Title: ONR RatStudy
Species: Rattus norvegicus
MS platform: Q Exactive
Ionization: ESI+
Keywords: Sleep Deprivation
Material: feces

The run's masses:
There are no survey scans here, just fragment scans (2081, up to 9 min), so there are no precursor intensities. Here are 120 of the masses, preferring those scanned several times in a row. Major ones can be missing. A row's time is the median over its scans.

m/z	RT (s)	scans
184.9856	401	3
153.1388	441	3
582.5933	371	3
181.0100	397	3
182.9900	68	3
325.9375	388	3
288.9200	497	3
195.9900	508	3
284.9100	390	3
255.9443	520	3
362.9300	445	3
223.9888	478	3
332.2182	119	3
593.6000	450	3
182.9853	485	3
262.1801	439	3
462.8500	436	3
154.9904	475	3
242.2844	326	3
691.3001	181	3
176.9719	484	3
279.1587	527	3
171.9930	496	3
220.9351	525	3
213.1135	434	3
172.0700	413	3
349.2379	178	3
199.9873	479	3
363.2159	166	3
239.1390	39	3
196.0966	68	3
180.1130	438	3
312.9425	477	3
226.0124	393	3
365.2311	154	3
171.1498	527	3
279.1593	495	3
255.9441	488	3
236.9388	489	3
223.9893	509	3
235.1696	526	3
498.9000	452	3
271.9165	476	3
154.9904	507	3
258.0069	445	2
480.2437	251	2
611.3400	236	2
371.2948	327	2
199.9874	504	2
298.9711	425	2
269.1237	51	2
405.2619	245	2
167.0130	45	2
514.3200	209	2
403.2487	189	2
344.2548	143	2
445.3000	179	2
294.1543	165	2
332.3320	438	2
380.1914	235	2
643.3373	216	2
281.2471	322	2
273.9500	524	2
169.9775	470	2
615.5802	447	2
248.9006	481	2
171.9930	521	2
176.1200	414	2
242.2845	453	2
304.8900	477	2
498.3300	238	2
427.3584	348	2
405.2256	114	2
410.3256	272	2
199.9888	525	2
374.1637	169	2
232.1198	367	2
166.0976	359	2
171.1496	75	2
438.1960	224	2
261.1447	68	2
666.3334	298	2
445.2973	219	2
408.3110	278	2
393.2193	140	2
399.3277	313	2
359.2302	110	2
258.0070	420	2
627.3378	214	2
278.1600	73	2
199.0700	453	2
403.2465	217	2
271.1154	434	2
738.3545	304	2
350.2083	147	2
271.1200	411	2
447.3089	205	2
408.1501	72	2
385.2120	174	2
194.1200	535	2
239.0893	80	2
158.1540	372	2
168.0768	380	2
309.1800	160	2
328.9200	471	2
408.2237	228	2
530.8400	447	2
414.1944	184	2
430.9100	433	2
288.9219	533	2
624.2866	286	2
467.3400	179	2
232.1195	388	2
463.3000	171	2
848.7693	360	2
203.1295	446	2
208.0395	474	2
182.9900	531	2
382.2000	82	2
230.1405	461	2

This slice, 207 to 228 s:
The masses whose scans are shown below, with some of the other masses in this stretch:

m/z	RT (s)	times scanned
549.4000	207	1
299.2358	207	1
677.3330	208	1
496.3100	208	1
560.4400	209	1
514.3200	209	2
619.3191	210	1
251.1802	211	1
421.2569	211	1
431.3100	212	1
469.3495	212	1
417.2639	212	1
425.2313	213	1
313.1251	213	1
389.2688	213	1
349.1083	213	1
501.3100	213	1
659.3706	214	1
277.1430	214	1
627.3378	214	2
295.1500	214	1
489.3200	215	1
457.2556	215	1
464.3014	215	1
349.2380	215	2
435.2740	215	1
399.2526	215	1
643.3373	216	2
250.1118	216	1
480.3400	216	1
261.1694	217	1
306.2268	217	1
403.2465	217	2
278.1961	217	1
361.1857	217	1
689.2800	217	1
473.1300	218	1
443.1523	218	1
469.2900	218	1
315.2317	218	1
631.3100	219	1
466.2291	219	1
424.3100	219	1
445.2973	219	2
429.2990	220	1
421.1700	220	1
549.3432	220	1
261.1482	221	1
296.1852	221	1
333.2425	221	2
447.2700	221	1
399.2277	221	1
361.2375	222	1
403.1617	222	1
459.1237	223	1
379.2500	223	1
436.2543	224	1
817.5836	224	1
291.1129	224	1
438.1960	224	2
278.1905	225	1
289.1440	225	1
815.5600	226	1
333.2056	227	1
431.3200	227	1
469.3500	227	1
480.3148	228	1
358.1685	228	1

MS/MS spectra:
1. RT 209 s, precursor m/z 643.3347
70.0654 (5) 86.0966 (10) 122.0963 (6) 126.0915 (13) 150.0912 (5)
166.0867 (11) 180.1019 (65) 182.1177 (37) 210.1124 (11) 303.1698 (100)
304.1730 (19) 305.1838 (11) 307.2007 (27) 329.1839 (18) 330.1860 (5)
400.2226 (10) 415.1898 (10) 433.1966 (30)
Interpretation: Ion C33H47N4O9+, likely [M+H]+ of C33H46N4O9; structure open. This scan alone may not settle the call. (p = 0.74).
Peak formulas, by exact mass: 433.1966 C22H29N2O7+; 400.2226 C22H30N3O4+; 307.2007 C17H27N2O3+; 303.1698 C17H23N2O3+; 210.1124 C11H16NO3+; 182.1177 C10H16NO2+; 180.1019 C10H14NO2+; 166.0867 C9H12NO2+; 150.0912 C9H12NO+; 126.0915 C7H12NO+; 122.0963 C8H12N+; 86.0966 C5H12N+; 70.0654 C4H8N+

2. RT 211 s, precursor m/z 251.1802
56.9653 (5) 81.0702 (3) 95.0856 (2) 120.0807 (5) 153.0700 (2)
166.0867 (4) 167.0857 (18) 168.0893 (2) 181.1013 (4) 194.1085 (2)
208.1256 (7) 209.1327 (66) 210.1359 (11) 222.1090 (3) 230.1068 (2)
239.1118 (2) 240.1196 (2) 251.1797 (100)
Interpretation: The ion is C19H23+. This scan alone may not settle the call. (p = 0.95).
Peak formulas, by exact mass: 251.1797 C19H23+ (precursor); 209.1327 C16H17+ loss of C3H6; 181.1013 C14H13+ loss of C5H10; 167.0857 C13H11+ loss of C6H12; 81.0702 C6H9+ loss of C13H14

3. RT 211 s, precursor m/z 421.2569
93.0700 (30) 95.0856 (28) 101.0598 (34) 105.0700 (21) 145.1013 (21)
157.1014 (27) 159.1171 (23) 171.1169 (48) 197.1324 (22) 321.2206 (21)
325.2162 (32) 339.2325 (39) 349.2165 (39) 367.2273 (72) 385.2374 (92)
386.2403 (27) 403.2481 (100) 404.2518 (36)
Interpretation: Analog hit: Digitoxigenin | CC12CCC(O)CC1CCC1C2CCC2(C)C(C3=CC(=O)OC3)CCC12O | [M+H]+ | delta +46.0055 | +CH2O2. 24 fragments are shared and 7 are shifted. Ion C24H37O6+, neutral C24H36O6. The link is tentative.
Peak formulas, by exact mass: 403.2481 C24H35O5+ loss of H2O; 385.2374 C24H33O4+ loss of 2 H2O; 367.2273 C24H31O3+ loss of 3 H2O; 339.2325 C23H31O2+; 325.2162 C22H29O2+; 321.2206 C23H29O+; 197.1324 C15H17+; 171.1169 C13H15+; 159.1171 C12H15+; 157.1014 C12H13+; 145.1013 C11H13+; 105.0700 C8H9+; 95.0856 C7H11+; 93.0700 C7H9+

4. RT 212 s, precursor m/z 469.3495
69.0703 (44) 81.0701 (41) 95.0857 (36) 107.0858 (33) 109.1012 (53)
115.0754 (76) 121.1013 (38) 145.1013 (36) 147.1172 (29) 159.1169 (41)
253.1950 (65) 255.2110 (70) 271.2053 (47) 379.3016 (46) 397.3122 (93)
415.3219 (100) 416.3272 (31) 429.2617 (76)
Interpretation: Ion formula probably C27H49O6+. This scan alone may not settle the call. (p = 0.65).
Peak formulas, by exact mass: 415.3219 C27H43O3+ loss of 3 H2O; 397.3122 C27H41O2+; 379.3016 C27H39O+; 255.2110 C19H27+; 253.1950 C19H25+; 159.1169 C12H15+; 147.1172 C11H15+; 145.1013 C11H13+; 121.1013 C9H13+; 115.0754 C6H11O2+; 109.1012 C8H13+; 107.0858 C8H11+; 95.0857 C7H11+; 81.0701 C6H9+; 69.0703 C5H9+

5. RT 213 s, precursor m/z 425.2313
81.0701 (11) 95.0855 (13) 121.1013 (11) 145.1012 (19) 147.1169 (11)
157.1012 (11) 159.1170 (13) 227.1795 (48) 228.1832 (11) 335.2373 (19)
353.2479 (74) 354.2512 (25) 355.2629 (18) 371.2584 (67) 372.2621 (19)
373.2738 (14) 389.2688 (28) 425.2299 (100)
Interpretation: Tentatively Dehydrocholic acid, CC(CCC(=O)O)C1CCC2C3C(=O)CC4CC(=O)CCC4(C)C3CC(=O)C12C or a related isomer (C24H34O5, [M+Na]+). (p = 0.59).
Candidates for C24H34O5 [M+Na]+, with the chance of each: 11% Dehydrocholic acid, CC(CCC(=O)O)C1CCC2C3C(=O)CC4CC(=O)CCC4(C)C3CC(=O)C12C; 8% Telocinobufagin, CC12CCC(O)CC1(O)CCC1C2CCC2(C)C(c3ccc(=O)oc3)CCC12O; 8% Gamabufotalin, CC12CCC(O)CC1CCC1C2C(O)CC2(C)C(c3ccc(=O)oc3)CCC12O; 6% 12alpha-hydroxybufalin, CC12CCC(O)CC1CCC1C2CC(O)C2(C)C(c3ccc(=O)oc3)CCC12O; 5% Bufogenin B, CC12CCC(O)CC1CCC1C2CCC2(C)C(c3ccc(=O)oc3)C(O)CC12O; 62% something else
Peak formulas, by exact mass: 425.2299 C24H34NaO5+ (precursor); 227.1795 C17H23+ loss of C7H11NaO5; 159.1170 C12H15+; 157.1012 C12H13+; 147.1169 C11H15+; 145.1012 C11H13+; 121.1013 C9H13+; 95.0855 C7H11+; 81.0701 C6H9+

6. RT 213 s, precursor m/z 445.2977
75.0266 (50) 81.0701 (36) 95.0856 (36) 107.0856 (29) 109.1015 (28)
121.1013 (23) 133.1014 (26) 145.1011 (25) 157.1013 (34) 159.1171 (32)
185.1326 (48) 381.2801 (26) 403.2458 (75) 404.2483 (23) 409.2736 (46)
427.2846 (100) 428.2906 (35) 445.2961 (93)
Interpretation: The ion is C27H41O5+. (p = 0.98).
Peak formulas, by exact mass: 445.2961 C27H41O5+ (precursor); 427.2846 C27H39O4+ loss of H2O; 409.2736 C27H37O3+ loss of 2 H2O; 403.2458 C24H35O5+ loss of C3H6; 381.2801 C26H37O2+ loss of CH2O2 + H2O; 185.1326 C14H17+; 159.1171 C12H15+; 157.1013 C12H13+; 145.1011 C11H13+; 133.1014 C10H13+; 121.1013 C9H13+; 109.1015 C8H13+; 107.0856 C8H11+; 95.0856 C7H11+; 81.0701 C6H9+

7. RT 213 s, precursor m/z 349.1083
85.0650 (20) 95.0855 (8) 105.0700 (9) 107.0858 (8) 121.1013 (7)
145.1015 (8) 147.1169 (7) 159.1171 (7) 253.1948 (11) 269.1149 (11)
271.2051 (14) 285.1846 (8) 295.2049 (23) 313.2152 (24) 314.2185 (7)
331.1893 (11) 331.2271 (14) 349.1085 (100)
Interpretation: Ion C16H22NaO5S+, likely [M+Na]+ of C16H22O5S; structure open. (p = 0.91).
Peak formulas, by exact mass: 349.1085 C16H22NaO5S+ (precursor); 269.1149 C15H18NaO3+ loss of CH4O2S; 159.1171 C12H15+ loss of C4H7NaO5S; 147.1169 C11H15+; 145.1015 C11H13+; 121.1013 C9H13+; 107.0858 C8H11+; 105.0700 C8H9+; 95.0855 C7H11+; 85.0650 C5H9O+

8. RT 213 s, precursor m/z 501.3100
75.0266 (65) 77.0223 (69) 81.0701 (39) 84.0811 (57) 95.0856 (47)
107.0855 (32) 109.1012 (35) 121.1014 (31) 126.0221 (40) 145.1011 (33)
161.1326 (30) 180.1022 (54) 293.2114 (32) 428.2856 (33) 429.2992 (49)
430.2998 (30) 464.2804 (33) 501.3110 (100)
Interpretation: Fragments with one fitting formula: 161.1326 C12H17+, 145.1011 C11H13+, 121.1014 C9H13+, 109.1012 C8H13+, 107.0855 C8H11+, 95.0856 C7H11+, 84.0811 C5H10N+, 81.0701 C6H9+. Commonly read as 84.0811 (lysine or pipecolate immonium), though other structures fit. No confident formula. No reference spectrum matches.

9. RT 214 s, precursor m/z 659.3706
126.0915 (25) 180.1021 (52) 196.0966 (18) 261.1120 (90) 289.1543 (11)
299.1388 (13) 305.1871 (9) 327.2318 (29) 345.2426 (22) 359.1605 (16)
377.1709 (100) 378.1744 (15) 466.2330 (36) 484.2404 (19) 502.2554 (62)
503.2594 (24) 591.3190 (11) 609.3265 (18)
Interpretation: No confident formula. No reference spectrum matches.

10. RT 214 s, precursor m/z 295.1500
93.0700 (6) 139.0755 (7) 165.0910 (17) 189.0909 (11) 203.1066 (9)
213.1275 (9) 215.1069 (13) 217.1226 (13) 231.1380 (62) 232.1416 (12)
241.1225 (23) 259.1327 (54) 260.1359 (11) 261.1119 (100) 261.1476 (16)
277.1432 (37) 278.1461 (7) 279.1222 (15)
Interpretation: Ion formula probably C11H23N2O7+. This spectrum alone may not be enough to confirm it. Much of the strong signal is not assigned to this ion.

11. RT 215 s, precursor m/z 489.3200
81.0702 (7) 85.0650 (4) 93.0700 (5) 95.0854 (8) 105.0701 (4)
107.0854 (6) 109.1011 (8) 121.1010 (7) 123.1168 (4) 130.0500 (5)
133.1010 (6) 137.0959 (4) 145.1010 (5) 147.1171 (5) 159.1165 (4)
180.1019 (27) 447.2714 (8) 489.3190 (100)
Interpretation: Ion C27H46NaO6+, likely [M+Na]+ of C27H46O6; structure open. (p = 0.75).
Peak formulas, by exact mass: 489.3190 C27H46NaO6+ (precursor); 447.2714 C24H40NaO6+ loss of C3H6; 159.1165 C12H15+; 147.1171 C11H15+; 145.1010 C11H13+; 137.0959 C9H13O+; 133.1010 C10H13+; 123.1168 C9H15+; 121.1010 C9H13+; 109.1011 C8H13+; 107.0854 C8H11+; 105.0701 C8H9+; 95.0854 C7H11+; 93.0700 C7H9+; 85.0650 C5H9O+; 81.0702 C6H9+

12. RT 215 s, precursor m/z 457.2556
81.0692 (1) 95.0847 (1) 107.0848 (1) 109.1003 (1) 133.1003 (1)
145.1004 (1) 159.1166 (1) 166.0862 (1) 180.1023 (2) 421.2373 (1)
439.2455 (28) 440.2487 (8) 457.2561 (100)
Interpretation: Ion C25H38NaO6+, likely [M+Na]+ of C25H38O6; structure open. (p = 0.91). Class: Prenol lipids.
Peak formulas, by exact mass: 457.2561 C25H38NaO6+ (precursor); 439.2455 C25H36NaO5+ loss of H2O

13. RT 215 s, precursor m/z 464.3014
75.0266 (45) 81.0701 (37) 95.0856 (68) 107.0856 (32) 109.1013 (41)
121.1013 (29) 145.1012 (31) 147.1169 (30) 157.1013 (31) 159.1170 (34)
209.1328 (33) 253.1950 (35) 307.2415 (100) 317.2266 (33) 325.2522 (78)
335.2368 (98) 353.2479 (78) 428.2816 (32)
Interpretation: Ion C26H42NO6+, likely [M+H]+ of C26H41NO6; structure open. (p = 0.96). Class: Steroids and steroid derivatives.
Candidates for C26H41NO6 [M+H]+, with the chance of each: 11% CC(=CCC(=O)NCC(=O)O)C1CCC2C3C(O)C(O)C4CC(O)CCC4(C)C3CCC12C (in silico); 89% something else
Peak formulas, by exact mass: 428.2816 C26H38NO4+ loss of 2 H2O; 353.2479 C24H33O2+; 335.2368 C24H31O+; 325.2522 C23H33O+ loss of C3H9NO5; 317.2266 C24H29+; 307.2415 C23H31+; 253.1950 C19H25+; 209.1328 C16H17+; 159.1170 C12H15+; 157.1013 C12H13+; 147.1169 C11H15+; 145.1012 C11H13+; 121.1013 C9H13+; 109.1013 C8H13+; 107.0856 C8H11+; 95.0856 C7H11+; 81.0701 C6H9+

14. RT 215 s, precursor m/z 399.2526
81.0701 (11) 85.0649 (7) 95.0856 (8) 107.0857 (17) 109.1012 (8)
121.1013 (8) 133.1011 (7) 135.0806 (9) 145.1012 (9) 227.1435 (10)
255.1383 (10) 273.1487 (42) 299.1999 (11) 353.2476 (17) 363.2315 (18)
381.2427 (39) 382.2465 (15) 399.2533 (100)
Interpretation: The ion is C25H35O4+. (p = 1.00). Class: Prenol lipids.
Peak formulas, by exact mass: 399.2533 C25H35O4+ (precursor); 381.2427 C25H33O3+ loss of H2O; 363.2315 C25H31O2+ loss of 2 H2O; 353.2476 C24H33O2+ loss of CH2O2; 299.1999 C20H27O2+ loss of C5H8O2; 273.1487 C17H21O3+ loss of C8H14O; 255.1383 C17H19O2+ loss of C8H16O2; 227.1435 C16H19O+ loss of C9H16O3; 145.1012 C11H13+; 135.0806 C9H11O+; 133.1011 C10H13+; 121.1013 C9H13+; 109.1012 C8H13+; 107.0857 C8H11+; 95.0856 C7H11+; 85.0649 C5H9O+; 81.0701 C6H9+

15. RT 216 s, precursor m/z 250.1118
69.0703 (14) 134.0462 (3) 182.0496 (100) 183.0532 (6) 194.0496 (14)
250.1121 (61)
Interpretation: [M+H]+ of C11H15N5S; best candidate, uncertain: N-(3-methylbut-2-enyl)-2-methylsulfanyl-7H-purin-6-amine, CSc1nc(NCC=C(C)C)c2[nH]cnc2n1. (p = 0.62).
Candidates for C11H15N5S [M+H]+, with the chance of each: 62% N-(3-methylbut-2-enyl)-2-methylsulfanyl-7H-purin-6-amine, CSc1nc(NCC=C(C)C)c2[nH]cnc2n1; 38% something else
Peak formulas, by exact mass: 250.1121 C11H16N5S+ (precursor); 194.0496 C7H8N5S+ loss of C4H8; 182.0496 C6H8N5S+ loss of C5H8; 69.0703 C5H9+ loss of C6H7N5S

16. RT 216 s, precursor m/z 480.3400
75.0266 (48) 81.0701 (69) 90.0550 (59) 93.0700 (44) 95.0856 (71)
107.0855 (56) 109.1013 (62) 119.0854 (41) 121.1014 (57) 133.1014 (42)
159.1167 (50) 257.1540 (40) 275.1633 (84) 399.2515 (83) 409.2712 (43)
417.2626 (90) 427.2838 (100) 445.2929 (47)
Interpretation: Fragments with one fitting formula: 159.1167 C12H15+, 133.1014 C10H13+, 121.1014 C9H13+, 119.0854 C9H11+, 109.1013 C8H13+, 107.0855 C8H11+, 95.0856 C7H11+, 93.0700 C7H9+, 90.0550 C3H8NO2+, 81.0701 C6H9+. No confident formula. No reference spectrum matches.

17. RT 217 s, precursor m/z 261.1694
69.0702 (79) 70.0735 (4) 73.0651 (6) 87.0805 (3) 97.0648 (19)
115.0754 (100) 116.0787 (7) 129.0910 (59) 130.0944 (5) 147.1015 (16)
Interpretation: Ion C13H25O5+, likely [M+H]+ of C13H24O5; structure open. (p = 0.99).
Peak formulas, by exact mass: 147.1015 C7H15O3+ loss of C6H10O2; 129.0910 C7H13O2+ loss of C6H12O3; 115.0754 C6H11O2+ loss of C7H14O3; 97.0648 C6H9O+ loss of C7H16O4; 73.0651 C4H9O+ loss of C9H16O4; 69.0702 C5H9+ loss of C8H16O5

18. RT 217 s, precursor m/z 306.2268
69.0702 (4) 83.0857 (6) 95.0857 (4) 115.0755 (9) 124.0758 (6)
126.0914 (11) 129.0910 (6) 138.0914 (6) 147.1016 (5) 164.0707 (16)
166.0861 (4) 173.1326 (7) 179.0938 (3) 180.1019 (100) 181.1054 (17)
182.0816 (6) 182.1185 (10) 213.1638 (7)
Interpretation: Fragments with one fitting formula: 173.1326 C13H17+, 83.0857 C6H11+. No confident formula. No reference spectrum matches.

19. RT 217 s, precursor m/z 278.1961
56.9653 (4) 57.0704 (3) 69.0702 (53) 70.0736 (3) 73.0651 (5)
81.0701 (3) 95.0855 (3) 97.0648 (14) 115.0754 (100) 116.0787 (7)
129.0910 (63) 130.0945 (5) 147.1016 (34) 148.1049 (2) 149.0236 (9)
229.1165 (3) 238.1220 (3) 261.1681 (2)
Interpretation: Elutes with scan 17, and the two masses fit one molecule, C13H24O5, as [M+H]+ there and [M+NH4]+ here. That would make the ion C13H28NO5+.
Peak formulas, by exact mass: 147.1016 C7H15O3+ loss of C6H13NO2; 129.0910 C7H13O2+ loss of C6H15NO3; 115.0754 C6H11O2+ loss of C7H17NO3; 97.0648 C6H9O+; 73.0651 C4H9O+; 69.0702 C5H9+

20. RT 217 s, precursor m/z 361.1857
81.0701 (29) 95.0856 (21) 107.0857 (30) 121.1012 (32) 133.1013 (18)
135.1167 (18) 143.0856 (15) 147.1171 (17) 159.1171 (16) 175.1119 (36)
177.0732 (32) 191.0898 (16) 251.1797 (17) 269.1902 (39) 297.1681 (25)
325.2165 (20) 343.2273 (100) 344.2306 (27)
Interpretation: Fragments with one fitting formula: 159.1171 C12H15+, 147.1171 C11H15+, 143.0856 C11H11+, 135.1167 C10H15+, 133.1013 C10H13+, 121.1012 C9H13+, 107.0857 C8H11+, 95.0856 C7H11+, 81.0701 C6H9+. No confident formula. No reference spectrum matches.

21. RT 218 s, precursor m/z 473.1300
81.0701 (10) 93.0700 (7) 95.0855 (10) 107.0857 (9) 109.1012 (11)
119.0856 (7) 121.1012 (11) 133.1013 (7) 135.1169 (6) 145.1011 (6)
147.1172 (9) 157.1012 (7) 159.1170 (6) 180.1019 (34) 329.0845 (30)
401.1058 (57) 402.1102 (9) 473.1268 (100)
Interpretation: Fragments with one fitting formula: 159.1170 C12H15+, 157.1012 C12H13+, 147.1172 C11H15+, 145.1011 C11H13+, 135.1169 C10H15+, 133.1013 C10H13+, 121.1012 C9H13+, 119.0856 C9H11+, 109.1012 C8H13+, 107.0857 C8H11+, 95.0855 C7H11+, 93.0700 C7H9+, 81.0701 C6H9+. No confident formula. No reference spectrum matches.

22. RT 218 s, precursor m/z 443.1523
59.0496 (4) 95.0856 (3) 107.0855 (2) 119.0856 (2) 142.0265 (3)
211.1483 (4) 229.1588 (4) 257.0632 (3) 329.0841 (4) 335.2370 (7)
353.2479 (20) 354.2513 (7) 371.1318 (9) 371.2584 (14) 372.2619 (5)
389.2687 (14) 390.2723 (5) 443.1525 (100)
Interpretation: The ion is C18H28NaO11+. This ion alone may not settle the call.

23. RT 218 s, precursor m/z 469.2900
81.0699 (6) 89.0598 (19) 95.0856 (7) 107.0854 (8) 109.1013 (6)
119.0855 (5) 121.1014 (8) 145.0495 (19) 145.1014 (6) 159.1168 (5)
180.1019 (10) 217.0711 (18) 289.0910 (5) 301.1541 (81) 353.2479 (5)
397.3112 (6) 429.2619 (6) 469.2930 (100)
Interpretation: Ion formula probably C27H42NaO5+. This scan alone may not settle the call.

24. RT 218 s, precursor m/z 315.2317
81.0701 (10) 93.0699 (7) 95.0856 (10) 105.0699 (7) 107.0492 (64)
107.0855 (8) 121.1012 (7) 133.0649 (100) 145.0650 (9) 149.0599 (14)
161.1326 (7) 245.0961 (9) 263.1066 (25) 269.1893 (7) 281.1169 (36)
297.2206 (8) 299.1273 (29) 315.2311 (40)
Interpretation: The ion is C21H31O2+. (p = 1.00).
Candidates for C21H32O3 [M+H-H2O]+, with the chance of each: 19% Alfaxalone, CC(=O)C1CCC2C3CCC4CC(O)CCC4(C)C3C(=O)CC12C; 7% 5beta-dihydrodeoxycorticosterone, CC12CCC(=O)CC1CCC1C2CCC2(C)C(C(=O)CO)CCC12; 74% something else
Peak formulas, by exact mass: 315.2311 C21H31O2+ (precursor); 297.2206 C21H29O+ loss of H2O; 269.1893 C19H25O+ loss of C2H6O; 161.1326 C12H17+ loss of C9H14O2; 149.0599 C9H9O2+ loss of C12H22; 145.0650 C10H9O+ loss of C11H22O; 133.0649 C9H9O+ loss of C12H22O; 121.1012 C9H13+ loss of C12H18O2; 107.0855 C8H11+; 107.0492 C7H7O+; 105.0699 C8H9+; 95.0856 C7H11+; 93.0699 C7H9+; 81.0701 C6H9+

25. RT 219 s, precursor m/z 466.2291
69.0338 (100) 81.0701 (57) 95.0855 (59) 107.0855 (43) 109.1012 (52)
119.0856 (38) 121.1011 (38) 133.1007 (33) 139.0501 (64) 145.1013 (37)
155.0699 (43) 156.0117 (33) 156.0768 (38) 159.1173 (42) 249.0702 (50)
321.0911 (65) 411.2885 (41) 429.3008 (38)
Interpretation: Fragments with one fitting formula: 159.1173 C12H15+, 145.1013 C11H13+, 139.0501 C6H7N2O2+, 133.1007 C10H13+, 121.1011 C9H13+, 119.0856 C9H11+, 109.1012 C8H13+, 107.0855 C8H11+, 95.0855 C7H11+, 81.0701 C6H9+, 69.0338 C4H5O+. No confident formula. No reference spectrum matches.

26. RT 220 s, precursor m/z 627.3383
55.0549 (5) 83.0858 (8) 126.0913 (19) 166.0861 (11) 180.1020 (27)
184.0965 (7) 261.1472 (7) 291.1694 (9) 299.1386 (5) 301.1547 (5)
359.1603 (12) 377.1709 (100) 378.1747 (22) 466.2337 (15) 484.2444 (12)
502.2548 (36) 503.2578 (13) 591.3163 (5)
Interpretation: Ion C33H47N4O8+, likely [M+H]+ of C33H46N4O8; structure open. (p = 0.97). Class: Tetrapyrroles and derivatives.
Peak formulas, by exact mass: 591.3163 C33H43N4O6+ loss of 2 H2O; 502.2548 C26H36N3O7+ loss of C7H11NO; 484.2444 C26H34N3O6+ loss of C7H13NO2; 466.2337 C26H32N3O5+ loss of C7H15NO3; 377.1709 C19H25N2O6+; 359.1603 C19H23N2O5+; 301.1547 C17H21N2O3+; 299.1386 C17H19N2O3+; 291.1694 C16H23N2O3+; 184.0965 C9H14NO3+; 180.1020 C10H14NO2+; 166.0861 C9H12NO2+; 126.0913 C7H12NO+; 83.0858 C6H11+; 55.0549 C4H7+

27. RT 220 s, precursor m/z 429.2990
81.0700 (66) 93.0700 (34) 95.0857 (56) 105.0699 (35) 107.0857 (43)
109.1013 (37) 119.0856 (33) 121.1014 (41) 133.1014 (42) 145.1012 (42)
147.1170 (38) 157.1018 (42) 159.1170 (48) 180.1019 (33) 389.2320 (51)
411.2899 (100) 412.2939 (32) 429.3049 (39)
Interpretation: Level 3: related to the [M+H-H2O]+ ion of Gitoxigenin, CC12CCC(O)CC1CCC1C2CCC2(C)C(C3=CC(=O)OC3)C(O)CC12O, with +C4H8 (+56.0626 Da). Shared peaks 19, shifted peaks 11. Ion formula C27H41O4+. The link is tentative.
Peak formulas, by exact mass: 429.3049 C27H41O4+ (precursor); 411.2899 C27H39O3+ loss of H2O; 159.1170 C12H15+; 157.1018 C12H13+; 147.1170 C11H15+; 145.1012 C11H13+; 133.1014 C10H13+; 121.1014 C9H13+; 119.0856 C9H11+; 109.1013 C8H13+; 107.0857 C8H11+; 105.0699 C8H9+; 95.0857 C7H11+; 93.0700 C7H9+; 81.0700 C6H9+

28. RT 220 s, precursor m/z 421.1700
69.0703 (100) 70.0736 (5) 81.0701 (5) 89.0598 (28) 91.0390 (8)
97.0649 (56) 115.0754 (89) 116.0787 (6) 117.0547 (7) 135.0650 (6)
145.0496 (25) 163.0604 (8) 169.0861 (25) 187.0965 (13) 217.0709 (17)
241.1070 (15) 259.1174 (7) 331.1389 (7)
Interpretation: Ion formula probably C18H29O11+. (p = 0.55).
Peak formulas, by exact mass: 331.1389 C15H23O8+ loss of C3H6O3; 259.1174 C12H19O6+ loss of C6H10O5; 241.1070 C12H17O5+ loss of C6H12O6; 217.0709 C9H13O6+; 187.0965 C9H15O4+; 169.0861 C9H13O3+; 163.0604 C6H11O5+; 145.0496 C6H9O4+; 135.0650 C5H11O4+; 117.0547 C5H9O3+; 115.0754 C6H11O2+; 97.0649 C6H9O+; 91.0390 C3H7O3+; 89.0598 C4H9O2+; 81.0701 C6H9+; 69.0703 C5H9+

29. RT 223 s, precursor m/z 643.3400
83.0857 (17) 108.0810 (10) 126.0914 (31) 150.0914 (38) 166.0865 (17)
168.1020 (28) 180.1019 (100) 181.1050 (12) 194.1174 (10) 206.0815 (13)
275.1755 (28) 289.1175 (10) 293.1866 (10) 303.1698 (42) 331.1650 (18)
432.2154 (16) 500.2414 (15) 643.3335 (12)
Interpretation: Fragments with one fitting formula: 108.0810 C7H10N+, 83.0857 C6H11+. No confident formula. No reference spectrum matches.

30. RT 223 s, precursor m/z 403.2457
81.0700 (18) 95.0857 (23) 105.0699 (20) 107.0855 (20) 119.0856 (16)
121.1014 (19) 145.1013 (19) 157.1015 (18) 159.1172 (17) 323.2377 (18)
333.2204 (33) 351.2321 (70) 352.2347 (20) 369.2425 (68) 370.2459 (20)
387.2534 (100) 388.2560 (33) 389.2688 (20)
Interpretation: Appears at about the same time as scan 5, and the two masses fit one molecule, C24H34O5, as [M+Na]+ there and [M+H]+ here. That would make the ion C24H35O5+.

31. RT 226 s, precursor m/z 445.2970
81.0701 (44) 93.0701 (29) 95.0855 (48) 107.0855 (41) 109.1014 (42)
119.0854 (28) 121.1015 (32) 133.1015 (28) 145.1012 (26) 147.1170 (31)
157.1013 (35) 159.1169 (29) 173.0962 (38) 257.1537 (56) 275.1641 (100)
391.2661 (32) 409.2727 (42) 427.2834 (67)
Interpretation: The ion is C27H41O5+. (p = 0.99).
Peak formulas, by exact mass: 427.2834 C27H39O4+ loss of H2O; 409.2727 C27H37O3+ loss of 2 H2O; 275.1641 C17H23O3+ loss of C10H18O2; 257.1537 C17H21O2+ loss of C10H20O3; 173.0962 C12H13O+; 159.1169 C12H15+; 157.1013 C12H13+; 147.1170 C11H15+; 145.1012 C11H13+; 133.1015 C10H13+; 121.1015 C9H13+; 119.0854 C9H11+; 109.1014 C8H13+; 107.0855 C8H11+; 95.0855 C7H11+; 93.0701 C7H9+; 81.0701 C6H9+

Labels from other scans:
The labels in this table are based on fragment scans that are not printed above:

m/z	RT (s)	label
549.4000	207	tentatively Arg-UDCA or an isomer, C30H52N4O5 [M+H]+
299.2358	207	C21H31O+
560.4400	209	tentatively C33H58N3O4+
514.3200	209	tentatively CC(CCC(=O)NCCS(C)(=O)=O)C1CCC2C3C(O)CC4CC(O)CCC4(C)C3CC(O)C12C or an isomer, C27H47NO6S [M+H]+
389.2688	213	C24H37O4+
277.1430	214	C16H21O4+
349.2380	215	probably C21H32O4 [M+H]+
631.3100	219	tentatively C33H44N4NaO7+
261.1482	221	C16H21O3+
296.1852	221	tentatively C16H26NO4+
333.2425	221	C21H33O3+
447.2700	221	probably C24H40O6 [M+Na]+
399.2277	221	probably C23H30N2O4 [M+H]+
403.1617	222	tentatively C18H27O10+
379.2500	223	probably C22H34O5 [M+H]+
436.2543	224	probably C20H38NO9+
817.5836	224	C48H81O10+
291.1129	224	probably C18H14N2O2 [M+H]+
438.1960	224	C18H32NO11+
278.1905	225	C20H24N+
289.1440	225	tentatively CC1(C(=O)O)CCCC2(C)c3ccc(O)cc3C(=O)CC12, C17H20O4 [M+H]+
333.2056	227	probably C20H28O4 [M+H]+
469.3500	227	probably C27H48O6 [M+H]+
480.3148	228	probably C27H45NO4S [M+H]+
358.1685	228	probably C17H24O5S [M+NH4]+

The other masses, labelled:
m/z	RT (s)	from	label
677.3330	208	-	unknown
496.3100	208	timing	probably [M+H-H2O]+ of the molecule that gives 514.3200 (C27H47NO6S)
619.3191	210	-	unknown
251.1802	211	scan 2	probably C19H23+
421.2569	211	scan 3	probably C24H36O6 [M+H]+
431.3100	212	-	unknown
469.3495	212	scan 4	tentatively C27H49O6+
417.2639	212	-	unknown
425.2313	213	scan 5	tentatively Dehydrocholic acid or an isomer, C24H34O5 [M+Na]+
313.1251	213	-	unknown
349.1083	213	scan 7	probably C16H22O5S [M+Na]+
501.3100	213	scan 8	unknown
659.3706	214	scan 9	unknown
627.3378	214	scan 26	probably C33H46N4O8 [M+H]+
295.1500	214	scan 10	tentatively C11H23N2O7+ (the spectrum may be mixed)
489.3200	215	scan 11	probably C27H46O6 [M+Na]+
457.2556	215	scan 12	probably C25H38O6 [M+Na]+
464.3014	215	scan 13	probably C26H41NO6 [M+H]+
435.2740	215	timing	probably [M+H]+ of the molecule that gives 457.2556 (C25H38O6)
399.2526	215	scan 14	C25H35O4+
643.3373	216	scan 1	probably C33H46N4O9 [M+H]+
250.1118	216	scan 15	tentatively N-(3-methylbut-2-enyl)-2-methylsulfanyl-7H-purin-6-amine, C11H15N5S [M+H]+
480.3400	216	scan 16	unknown
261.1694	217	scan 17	probably C13H24O5 [M+H]+
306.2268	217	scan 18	unknown
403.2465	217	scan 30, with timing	probably [M+H]+ of the molecule that gives 425.2313 (tentatively Dehydrocholic acid or an isomer)
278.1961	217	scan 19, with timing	probably [M+NH4]+ of the molecule that gives 261.1694 (C13H24O5)
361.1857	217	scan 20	unknown
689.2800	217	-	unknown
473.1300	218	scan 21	unknown
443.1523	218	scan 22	probably C18H28NaO11+
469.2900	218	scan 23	tentatively C27H42NaO5+
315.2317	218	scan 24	C21H31O2+
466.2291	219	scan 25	unknown
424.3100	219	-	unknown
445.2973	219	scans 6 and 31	C27H41O5+
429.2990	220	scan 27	C27H41O4+
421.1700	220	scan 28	tentatively C18H29O11+
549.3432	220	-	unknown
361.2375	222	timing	probably [M+H-H2O]+ of the molecule that gives 379.2500 (C22H34O5)
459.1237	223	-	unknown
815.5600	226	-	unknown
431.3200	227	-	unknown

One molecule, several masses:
- At 209 s, 2 masses probably come from one molecule, tentatively CC(CCC(=O)NCCS(C)(=O)=O)C1CCC2C3C(O)CC4CC(O)CCC4(C)C3CC(O)C12C or an isomer (C27H47NO6S): 514.3200 [M+H]+ and 496.3100 [M+H-H2O]+.
- At 213 s, 2 masses probably come from one molecule, tentatively Dehydrocholic acid or an isomer (C24H34O5): 425.2313 [M+Na]+ and 403.2465 [M+H]+.
- At 215 s, 2 masses probably come from one molecule, C25H38O6: 457.2556 [M+Na]+ and 435.2740 [M+H]+.
- At 217 s, 2 masses probably come from one molecule, C13H24O5: 261.1694 [M+H]+ and 278.1961 [M+NH4]+.
- At 223 s, 2 masses probably come from one molecule, C22H34O5: 379.2500 [M+H]+ and 361.2375 [M+H-H2O]+.